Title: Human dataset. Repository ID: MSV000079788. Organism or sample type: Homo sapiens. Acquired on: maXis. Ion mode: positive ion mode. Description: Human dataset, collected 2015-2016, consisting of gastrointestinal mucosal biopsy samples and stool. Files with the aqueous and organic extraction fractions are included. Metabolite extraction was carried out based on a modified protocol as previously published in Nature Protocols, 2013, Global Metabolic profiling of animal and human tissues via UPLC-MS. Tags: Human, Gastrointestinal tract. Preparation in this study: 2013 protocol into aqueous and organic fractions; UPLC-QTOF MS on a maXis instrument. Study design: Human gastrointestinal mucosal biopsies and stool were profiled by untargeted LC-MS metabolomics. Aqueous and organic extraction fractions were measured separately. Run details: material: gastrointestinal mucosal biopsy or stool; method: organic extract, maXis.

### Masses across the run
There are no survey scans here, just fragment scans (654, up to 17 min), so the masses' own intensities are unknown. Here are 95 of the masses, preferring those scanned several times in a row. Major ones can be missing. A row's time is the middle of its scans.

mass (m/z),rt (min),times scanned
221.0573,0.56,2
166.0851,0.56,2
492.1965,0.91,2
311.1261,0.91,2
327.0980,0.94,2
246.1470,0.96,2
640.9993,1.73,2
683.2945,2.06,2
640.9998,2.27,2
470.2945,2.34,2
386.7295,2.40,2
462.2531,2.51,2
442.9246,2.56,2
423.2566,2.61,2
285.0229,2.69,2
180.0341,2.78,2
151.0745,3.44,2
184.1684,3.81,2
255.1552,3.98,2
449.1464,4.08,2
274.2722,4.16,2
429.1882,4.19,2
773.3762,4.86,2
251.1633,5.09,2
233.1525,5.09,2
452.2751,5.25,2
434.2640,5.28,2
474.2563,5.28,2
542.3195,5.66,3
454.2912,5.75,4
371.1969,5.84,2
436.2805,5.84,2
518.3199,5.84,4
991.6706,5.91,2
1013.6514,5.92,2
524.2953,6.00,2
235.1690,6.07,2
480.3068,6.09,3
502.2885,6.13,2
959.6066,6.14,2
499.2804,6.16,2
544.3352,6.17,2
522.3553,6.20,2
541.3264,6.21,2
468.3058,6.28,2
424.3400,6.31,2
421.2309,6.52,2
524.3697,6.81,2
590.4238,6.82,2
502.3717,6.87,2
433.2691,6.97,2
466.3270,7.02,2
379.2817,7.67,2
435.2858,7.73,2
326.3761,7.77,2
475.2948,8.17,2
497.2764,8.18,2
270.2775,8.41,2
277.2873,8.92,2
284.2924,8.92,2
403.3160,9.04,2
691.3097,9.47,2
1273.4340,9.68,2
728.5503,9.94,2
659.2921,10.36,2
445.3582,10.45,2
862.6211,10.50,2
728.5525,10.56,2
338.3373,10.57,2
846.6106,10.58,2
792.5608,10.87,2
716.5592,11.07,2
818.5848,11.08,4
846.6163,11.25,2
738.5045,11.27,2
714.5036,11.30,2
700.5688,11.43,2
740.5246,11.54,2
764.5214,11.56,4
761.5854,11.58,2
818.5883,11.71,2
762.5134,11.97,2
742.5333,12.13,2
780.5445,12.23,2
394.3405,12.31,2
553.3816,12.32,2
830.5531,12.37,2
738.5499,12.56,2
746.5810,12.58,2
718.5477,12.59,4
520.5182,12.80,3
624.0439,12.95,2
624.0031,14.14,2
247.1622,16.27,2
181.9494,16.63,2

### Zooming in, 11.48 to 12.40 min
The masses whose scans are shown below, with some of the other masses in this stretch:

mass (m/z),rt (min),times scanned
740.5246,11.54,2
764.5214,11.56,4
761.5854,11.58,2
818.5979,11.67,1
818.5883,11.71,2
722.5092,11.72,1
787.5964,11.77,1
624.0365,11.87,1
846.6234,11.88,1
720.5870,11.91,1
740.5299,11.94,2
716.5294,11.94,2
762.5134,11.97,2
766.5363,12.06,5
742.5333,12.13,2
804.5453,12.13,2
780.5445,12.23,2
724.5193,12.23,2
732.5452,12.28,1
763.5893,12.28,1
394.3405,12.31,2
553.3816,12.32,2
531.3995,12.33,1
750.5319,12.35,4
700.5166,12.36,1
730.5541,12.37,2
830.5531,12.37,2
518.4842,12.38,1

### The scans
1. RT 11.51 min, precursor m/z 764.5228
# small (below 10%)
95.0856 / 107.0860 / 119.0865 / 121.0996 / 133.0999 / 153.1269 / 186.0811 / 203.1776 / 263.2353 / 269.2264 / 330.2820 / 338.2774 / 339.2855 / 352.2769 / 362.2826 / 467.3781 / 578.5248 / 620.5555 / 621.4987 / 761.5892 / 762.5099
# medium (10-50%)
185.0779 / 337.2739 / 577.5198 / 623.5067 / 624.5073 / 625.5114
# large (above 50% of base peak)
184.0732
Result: Ion formula probably C43H75NO8P+. (p = 0.76). Likely class: Glycerophospholipids.
Peaks:
- 133.0999 C10H13+
- 203.1776 C15H23+
- 339.2855 C21H39O3+
- 621.4987 C38H70O4P+
- 624.5073 C37H71NO4P+

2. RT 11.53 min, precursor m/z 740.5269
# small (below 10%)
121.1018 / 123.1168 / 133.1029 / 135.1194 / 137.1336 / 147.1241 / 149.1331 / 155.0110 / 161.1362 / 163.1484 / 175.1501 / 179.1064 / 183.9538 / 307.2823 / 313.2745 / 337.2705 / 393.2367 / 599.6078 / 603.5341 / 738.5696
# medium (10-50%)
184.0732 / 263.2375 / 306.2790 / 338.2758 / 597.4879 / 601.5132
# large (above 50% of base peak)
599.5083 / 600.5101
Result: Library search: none. Formula: undetermined. Neutral losses: C2H8NO4P to 599.5083. Fragments with one fitting formula: 163.1484 C12H19+, 147.1241 C5H15N4O+, 123.1168 C9H15+.

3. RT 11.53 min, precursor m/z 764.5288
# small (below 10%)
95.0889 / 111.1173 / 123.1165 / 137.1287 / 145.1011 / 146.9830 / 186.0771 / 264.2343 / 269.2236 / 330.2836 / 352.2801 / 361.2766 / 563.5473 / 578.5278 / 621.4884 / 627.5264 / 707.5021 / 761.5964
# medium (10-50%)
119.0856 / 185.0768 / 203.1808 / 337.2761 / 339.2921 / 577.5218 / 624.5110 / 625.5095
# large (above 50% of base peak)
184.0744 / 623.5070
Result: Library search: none. Formula: undetermined. Neutral losses: C2H8NO4P to 623.5070. Fragments with one fitting formula: 123.1165 C9H15+, 119.0856 C9H11+.

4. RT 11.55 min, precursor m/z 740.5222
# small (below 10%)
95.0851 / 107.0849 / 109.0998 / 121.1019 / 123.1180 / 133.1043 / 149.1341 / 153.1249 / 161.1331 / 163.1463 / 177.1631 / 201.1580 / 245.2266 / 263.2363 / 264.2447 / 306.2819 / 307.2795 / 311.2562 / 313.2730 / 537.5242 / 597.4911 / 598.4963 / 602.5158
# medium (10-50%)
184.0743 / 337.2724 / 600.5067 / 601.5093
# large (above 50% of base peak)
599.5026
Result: The ion is C41H75NO8P+. (p = 0.94). Likely class: Glycerophospholipids. This scan alone may not settle the call.
Peaks:
- 95.0851 C7H11+
- 107.0849 C8H11+
- 109.0998 C8H13+
- 163.1463 C12H19+
- 245.2266 C18H29+
- 263.2363 C18H31O+
- 311.2562 C19H35O3+
- 337.2724 C21H37O3+
- 599.5026 C39H67O4+

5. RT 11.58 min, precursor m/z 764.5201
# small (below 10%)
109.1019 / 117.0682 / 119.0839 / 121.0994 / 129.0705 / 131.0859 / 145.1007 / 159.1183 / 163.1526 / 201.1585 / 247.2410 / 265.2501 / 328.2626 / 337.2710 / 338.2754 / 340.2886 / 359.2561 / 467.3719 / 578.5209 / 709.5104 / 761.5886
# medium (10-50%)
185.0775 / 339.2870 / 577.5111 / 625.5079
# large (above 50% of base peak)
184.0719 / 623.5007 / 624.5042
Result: The ion is C43H75NO8P+. (p = 0.99). Likely class: Glycerophospholipids.
Peaks:
- 117.0682 C9H9+
- 121.0994 C9H13+
- 131.0859 C10H11+
- 145.1007 C11H13+
- 184.0719 C5H15NO4P+
- 247.2410 C18H31+
- 265.2501 C18H33O+
- 328.2626 C22H34NO+
- 337.2710 C21H37O3+
- 339.2870 C21H39O3+
- 359.2561 C23H35O3+
- 467.3719 C28H51O5+
- 623.5007 C41H67O4+
- 709.5104 C41H74O7P+ loss of C2HNO

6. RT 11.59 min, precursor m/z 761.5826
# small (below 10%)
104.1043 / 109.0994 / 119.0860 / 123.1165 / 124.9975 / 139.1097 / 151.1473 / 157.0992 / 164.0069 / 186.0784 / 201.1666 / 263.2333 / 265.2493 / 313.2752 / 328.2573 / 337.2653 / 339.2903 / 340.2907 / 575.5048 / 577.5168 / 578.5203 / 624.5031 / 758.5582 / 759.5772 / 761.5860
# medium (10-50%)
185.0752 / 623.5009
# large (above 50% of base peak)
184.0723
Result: Ion formula probably C42H83NO8P+. What was isolated is the M+1 isotope of that ion. (p = 0.53)

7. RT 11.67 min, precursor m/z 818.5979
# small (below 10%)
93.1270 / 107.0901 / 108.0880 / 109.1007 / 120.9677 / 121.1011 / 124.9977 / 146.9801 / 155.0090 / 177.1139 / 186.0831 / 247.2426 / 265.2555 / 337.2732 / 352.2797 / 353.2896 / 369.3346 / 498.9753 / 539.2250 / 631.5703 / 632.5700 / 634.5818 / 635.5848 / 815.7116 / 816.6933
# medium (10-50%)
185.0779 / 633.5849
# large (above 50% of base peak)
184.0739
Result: Ion formula probably C48H85NO7P+. (p = 0.87). Likely class: Glycerophospholipids. This scan alone may not settle the call.
Peaks:
- 121.1011 C9H13+
- 633.5849 C44H75NO+•

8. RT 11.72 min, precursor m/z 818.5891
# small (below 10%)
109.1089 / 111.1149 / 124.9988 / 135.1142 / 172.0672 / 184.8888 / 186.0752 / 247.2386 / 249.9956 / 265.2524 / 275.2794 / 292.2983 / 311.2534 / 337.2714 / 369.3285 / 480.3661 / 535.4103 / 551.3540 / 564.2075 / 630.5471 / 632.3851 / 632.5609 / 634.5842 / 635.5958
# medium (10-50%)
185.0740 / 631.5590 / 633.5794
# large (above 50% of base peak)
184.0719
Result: C44H85NO10P+; most likely C44H84NO10P as [M+H]+. No structure assigned. (p = 0.94). Likely class: Glycerophospholipids.
Peaks:
- 124.9988 C2H6O4P+
- 184.0719 C5H15NO4P+
- 631.5590 C41H75O4+
- 633.5794 C41H77O4+
- 634.5842 C37H81NO4P+

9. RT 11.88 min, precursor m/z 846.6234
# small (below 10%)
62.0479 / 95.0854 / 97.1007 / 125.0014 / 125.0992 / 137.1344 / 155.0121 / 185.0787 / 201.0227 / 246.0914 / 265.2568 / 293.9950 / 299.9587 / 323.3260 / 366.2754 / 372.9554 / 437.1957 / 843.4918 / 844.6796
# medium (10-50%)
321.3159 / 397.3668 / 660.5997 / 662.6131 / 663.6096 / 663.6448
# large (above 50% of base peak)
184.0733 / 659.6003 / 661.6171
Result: Tentatively the lipid PS 40:1 (C46H88NO10P, [M+H]+). This scan alone may not settle the call. (p = 0.68).
Peaks:
- 95.0854 C7H11+
- 97.1007 C7H13+
- 246.0914 C17H12NO+
- 397.3668 C25H49O3+
- 660.5997 C39H83NO4P+
- 661.6171 C40H86O4P+
- 662.6131 C39H85NO4P+

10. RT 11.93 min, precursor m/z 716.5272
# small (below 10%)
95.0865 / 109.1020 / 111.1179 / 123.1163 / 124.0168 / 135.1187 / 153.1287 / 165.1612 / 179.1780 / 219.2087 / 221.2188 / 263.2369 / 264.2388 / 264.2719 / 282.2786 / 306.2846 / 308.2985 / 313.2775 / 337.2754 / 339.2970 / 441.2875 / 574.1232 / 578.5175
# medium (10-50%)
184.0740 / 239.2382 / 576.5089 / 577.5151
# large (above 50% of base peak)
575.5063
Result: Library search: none. Formula: undetermined. Neutral losses: C2H8NO4P to 575.5063. Fragments with one fitting formula: 123.1163 C9H15+.

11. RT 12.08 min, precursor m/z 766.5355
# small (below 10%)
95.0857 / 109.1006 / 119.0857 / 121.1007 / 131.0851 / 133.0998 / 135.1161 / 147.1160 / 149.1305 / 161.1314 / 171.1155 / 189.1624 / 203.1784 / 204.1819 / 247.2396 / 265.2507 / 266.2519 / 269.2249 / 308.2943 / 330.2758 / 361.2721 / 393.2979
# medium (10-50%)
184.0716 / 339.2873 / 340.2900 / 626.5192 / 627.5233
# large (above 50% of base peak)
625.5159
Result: The ion is C43H77NO8P+. (p = 0.96). Likely class: Glycerophospholipids.
Peaks:
- 119.0857 C9H11+
- 121.1007 C9H13+
- 133.0998 C10H13+
- 184.0716 C5H15NO4P+
- 203.1784 C15H23+
- 265.2507 C18H33O+
- 330.2758 C22H36NO+
- 339.2873 C21H39O3+
- 393.2979 C24H41O4+
- 625.5159 C41H69O4+

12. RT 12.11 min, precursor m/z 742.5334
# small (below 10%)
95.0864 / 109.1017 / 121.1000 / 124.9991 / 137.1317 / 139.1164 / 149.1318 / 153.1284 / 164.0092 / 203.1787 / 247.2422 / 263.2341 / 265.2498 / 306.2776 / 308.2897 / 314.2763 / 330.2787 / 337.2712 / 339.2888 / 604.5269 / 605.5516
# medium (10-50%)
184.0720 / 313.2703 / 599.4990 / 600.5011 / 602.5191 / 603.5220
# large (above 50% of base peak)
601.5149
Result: The ion is C41H77NO8P+. (p = 0.99). Likely class: Glycerophospholipids.
Peaks:
- 109.1017 C8H13+
- 149.1318 C11H17+
- 184.0720 C5H15NO4P+
- 263.2341 C18H31O+
- 265.2498 C18H33O+
- 306.2776 C20H36NO+
- 313.2703 C19H37O3+
- 337.2712 C21H37O3+
- 339.2888 C21H39O3+
- 599.4990 C39H67O4+
- 601.5149 C39H69O4+

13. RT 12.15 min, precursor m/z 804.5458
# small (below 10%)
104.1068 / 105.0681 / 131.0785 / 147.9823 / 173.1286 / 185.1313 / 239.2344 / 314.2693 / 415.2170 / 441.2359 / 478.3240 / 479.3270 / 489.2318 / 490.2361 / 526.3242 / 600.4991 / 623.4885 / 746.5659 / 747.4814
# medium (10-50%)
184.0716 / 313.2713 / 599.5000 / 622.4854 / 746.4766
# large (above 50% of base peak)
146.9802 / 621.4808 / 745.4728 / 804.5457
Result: C44H80NNaO8P+; most likely C44H80NO8P as [M+Na]+. No structure assigned. (p = 0.81). Likely class: Glycerophospholipids.
Peaks:
- 146.9802 C2H5NaO4P+
- 313.2713 C19H37O3+
- 489.2318 C25H39NaO6P+
- 745.4728 C41H71NaO8P+ loss of C3H9N
- 746.4766 C41H72NaO8P+•
- 804.5457 C44H80NNaO8P+ precursor

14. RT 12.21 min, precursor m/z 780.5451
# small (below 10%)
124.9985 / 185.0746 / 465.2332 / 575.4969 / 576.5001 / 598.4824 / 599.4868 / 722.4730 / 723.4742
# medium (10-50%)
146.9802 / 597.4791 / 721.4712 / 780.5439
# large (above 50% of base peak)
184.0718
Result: Ion formula probably C42H80NNaO8P+. (p = 0.62). Likely class: Glycerophospholipids.
Peaks:
- 146.9802 C2H5NaO4P+
- 721.4712 C39H71NaO8P+ loss of C3H9N
- 780.5439 C42H80NNaO8P+ precursor

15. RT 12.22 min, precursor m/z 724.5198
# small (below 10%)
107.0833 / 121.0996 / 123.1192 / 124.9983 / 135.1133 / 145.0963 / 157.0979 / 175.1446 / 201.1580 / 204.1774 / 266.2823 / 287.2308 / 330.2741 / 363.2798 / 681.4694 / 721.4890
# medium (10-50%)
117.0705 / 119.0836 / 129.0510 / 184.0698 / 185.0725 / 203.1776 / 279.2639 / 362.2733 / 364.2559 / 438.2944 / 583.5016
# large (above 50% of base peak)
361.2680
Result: The ion is C41H75NO7P+. This scan alone may not settle the call.

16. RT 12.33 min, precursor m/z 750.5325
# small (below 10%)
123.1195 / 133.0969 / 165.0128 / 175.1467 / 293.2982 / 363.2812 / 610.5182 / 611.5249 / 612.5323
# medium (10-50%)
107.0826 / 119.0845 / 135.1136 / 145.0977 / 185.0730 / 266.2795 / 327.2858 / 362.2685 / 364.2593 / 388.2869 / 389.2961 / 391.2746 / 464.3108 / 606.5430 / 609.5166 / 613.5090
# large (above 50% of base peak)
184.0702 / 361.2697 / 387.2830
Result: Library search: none. Formula: undetermined. Neutral losses: C2H8NO4P to 609.5166. Fragments with one fitting formula: 119.0845 C9H11+.

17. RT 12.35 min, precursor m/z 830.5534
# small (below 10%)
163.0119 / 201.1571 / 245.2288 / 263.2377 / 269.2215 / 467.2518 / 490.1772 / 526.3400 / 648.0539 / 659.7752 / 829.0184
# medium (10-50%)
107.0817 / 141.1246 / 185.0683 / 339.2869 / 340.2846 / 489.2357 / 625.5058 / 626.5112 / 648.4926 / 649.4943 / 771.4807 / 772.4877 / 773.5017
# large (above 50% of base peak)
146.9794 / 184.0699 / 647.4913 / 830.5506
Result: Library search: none. Formula: undetermined. Neutral losses: C3H9N to 771.4807.

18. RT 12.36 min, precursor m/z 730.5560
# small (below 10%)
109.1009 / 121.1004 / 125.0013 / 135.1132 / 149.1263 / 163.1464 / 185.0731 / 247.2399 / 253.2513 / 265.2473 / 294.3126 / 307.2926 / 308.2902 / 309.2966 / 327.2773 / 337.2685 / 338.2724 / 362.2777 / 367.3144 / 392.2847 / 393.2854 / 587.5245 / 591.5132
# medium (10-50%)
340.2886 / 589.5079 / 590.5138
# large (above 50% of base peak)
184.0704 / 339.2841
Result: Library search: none. Formula: undetermined. Fragments with one fitting formula: 121.1004 C9H13+, 109.1009 C8H13+.

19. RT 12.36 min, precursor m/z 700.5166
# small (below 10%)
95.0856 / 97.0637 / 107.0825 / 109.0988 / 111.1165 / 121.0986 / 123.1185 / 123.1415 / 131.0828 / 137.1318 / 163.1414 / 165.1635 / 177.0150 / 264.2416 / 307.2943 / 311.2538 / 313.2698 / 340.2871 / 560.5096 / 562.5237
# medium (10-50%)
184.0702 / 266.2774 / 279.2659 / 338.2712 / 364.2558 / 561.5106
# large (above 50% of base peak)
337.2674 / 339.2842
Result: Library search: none. Formula: undetermined. Fragments with one fitting formula: 165.1635 C12H21+, 137.1318 C10H17+, 111.1165 C8H15+, 95.0856 C7H11+.

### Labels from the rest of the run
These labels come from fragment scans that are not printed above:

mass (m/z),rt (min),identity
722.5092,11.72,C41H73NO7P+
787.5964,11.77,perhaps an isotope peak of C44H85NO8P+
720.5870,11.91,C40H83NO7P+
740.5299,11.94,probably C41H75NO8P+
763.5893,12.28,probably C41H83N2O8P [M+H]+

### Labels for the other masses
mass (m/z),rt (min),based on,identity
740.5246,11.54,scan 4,probably C41H75NO8P+
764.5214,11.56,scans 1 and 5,tentatively C43H75NO8P+
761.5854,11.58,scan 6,perhaps an isotope peak of C42H83NO8P+
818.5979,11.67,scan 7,tentatively C48H85NO7P+
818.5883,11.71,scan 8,probably C44H84NO10P [M+H]+
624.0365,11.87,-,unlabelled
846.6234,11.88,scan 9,"tentatively PS 40:1, C46H88NO10P [M+H]+"
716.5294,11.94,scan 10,unlabelled
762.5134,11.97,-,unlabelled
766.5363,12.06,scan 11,C43H77NO8P+
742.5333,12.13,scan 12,C41H77NO8P+
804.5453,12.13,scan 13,probably C44H80NO8P [M+Na]+
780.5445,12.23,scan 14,tentatively C42H80NNaO8P+
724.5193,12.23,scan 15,probably C41H75NO7P+
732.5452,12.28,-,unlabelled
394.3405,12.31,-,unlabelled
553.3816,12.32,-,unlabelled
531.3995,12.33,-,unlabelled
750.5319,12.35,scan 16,unlabelled
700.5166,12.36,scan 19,unlabelled
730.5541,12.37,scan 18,unlabelled
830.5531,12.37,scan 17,unlabelled
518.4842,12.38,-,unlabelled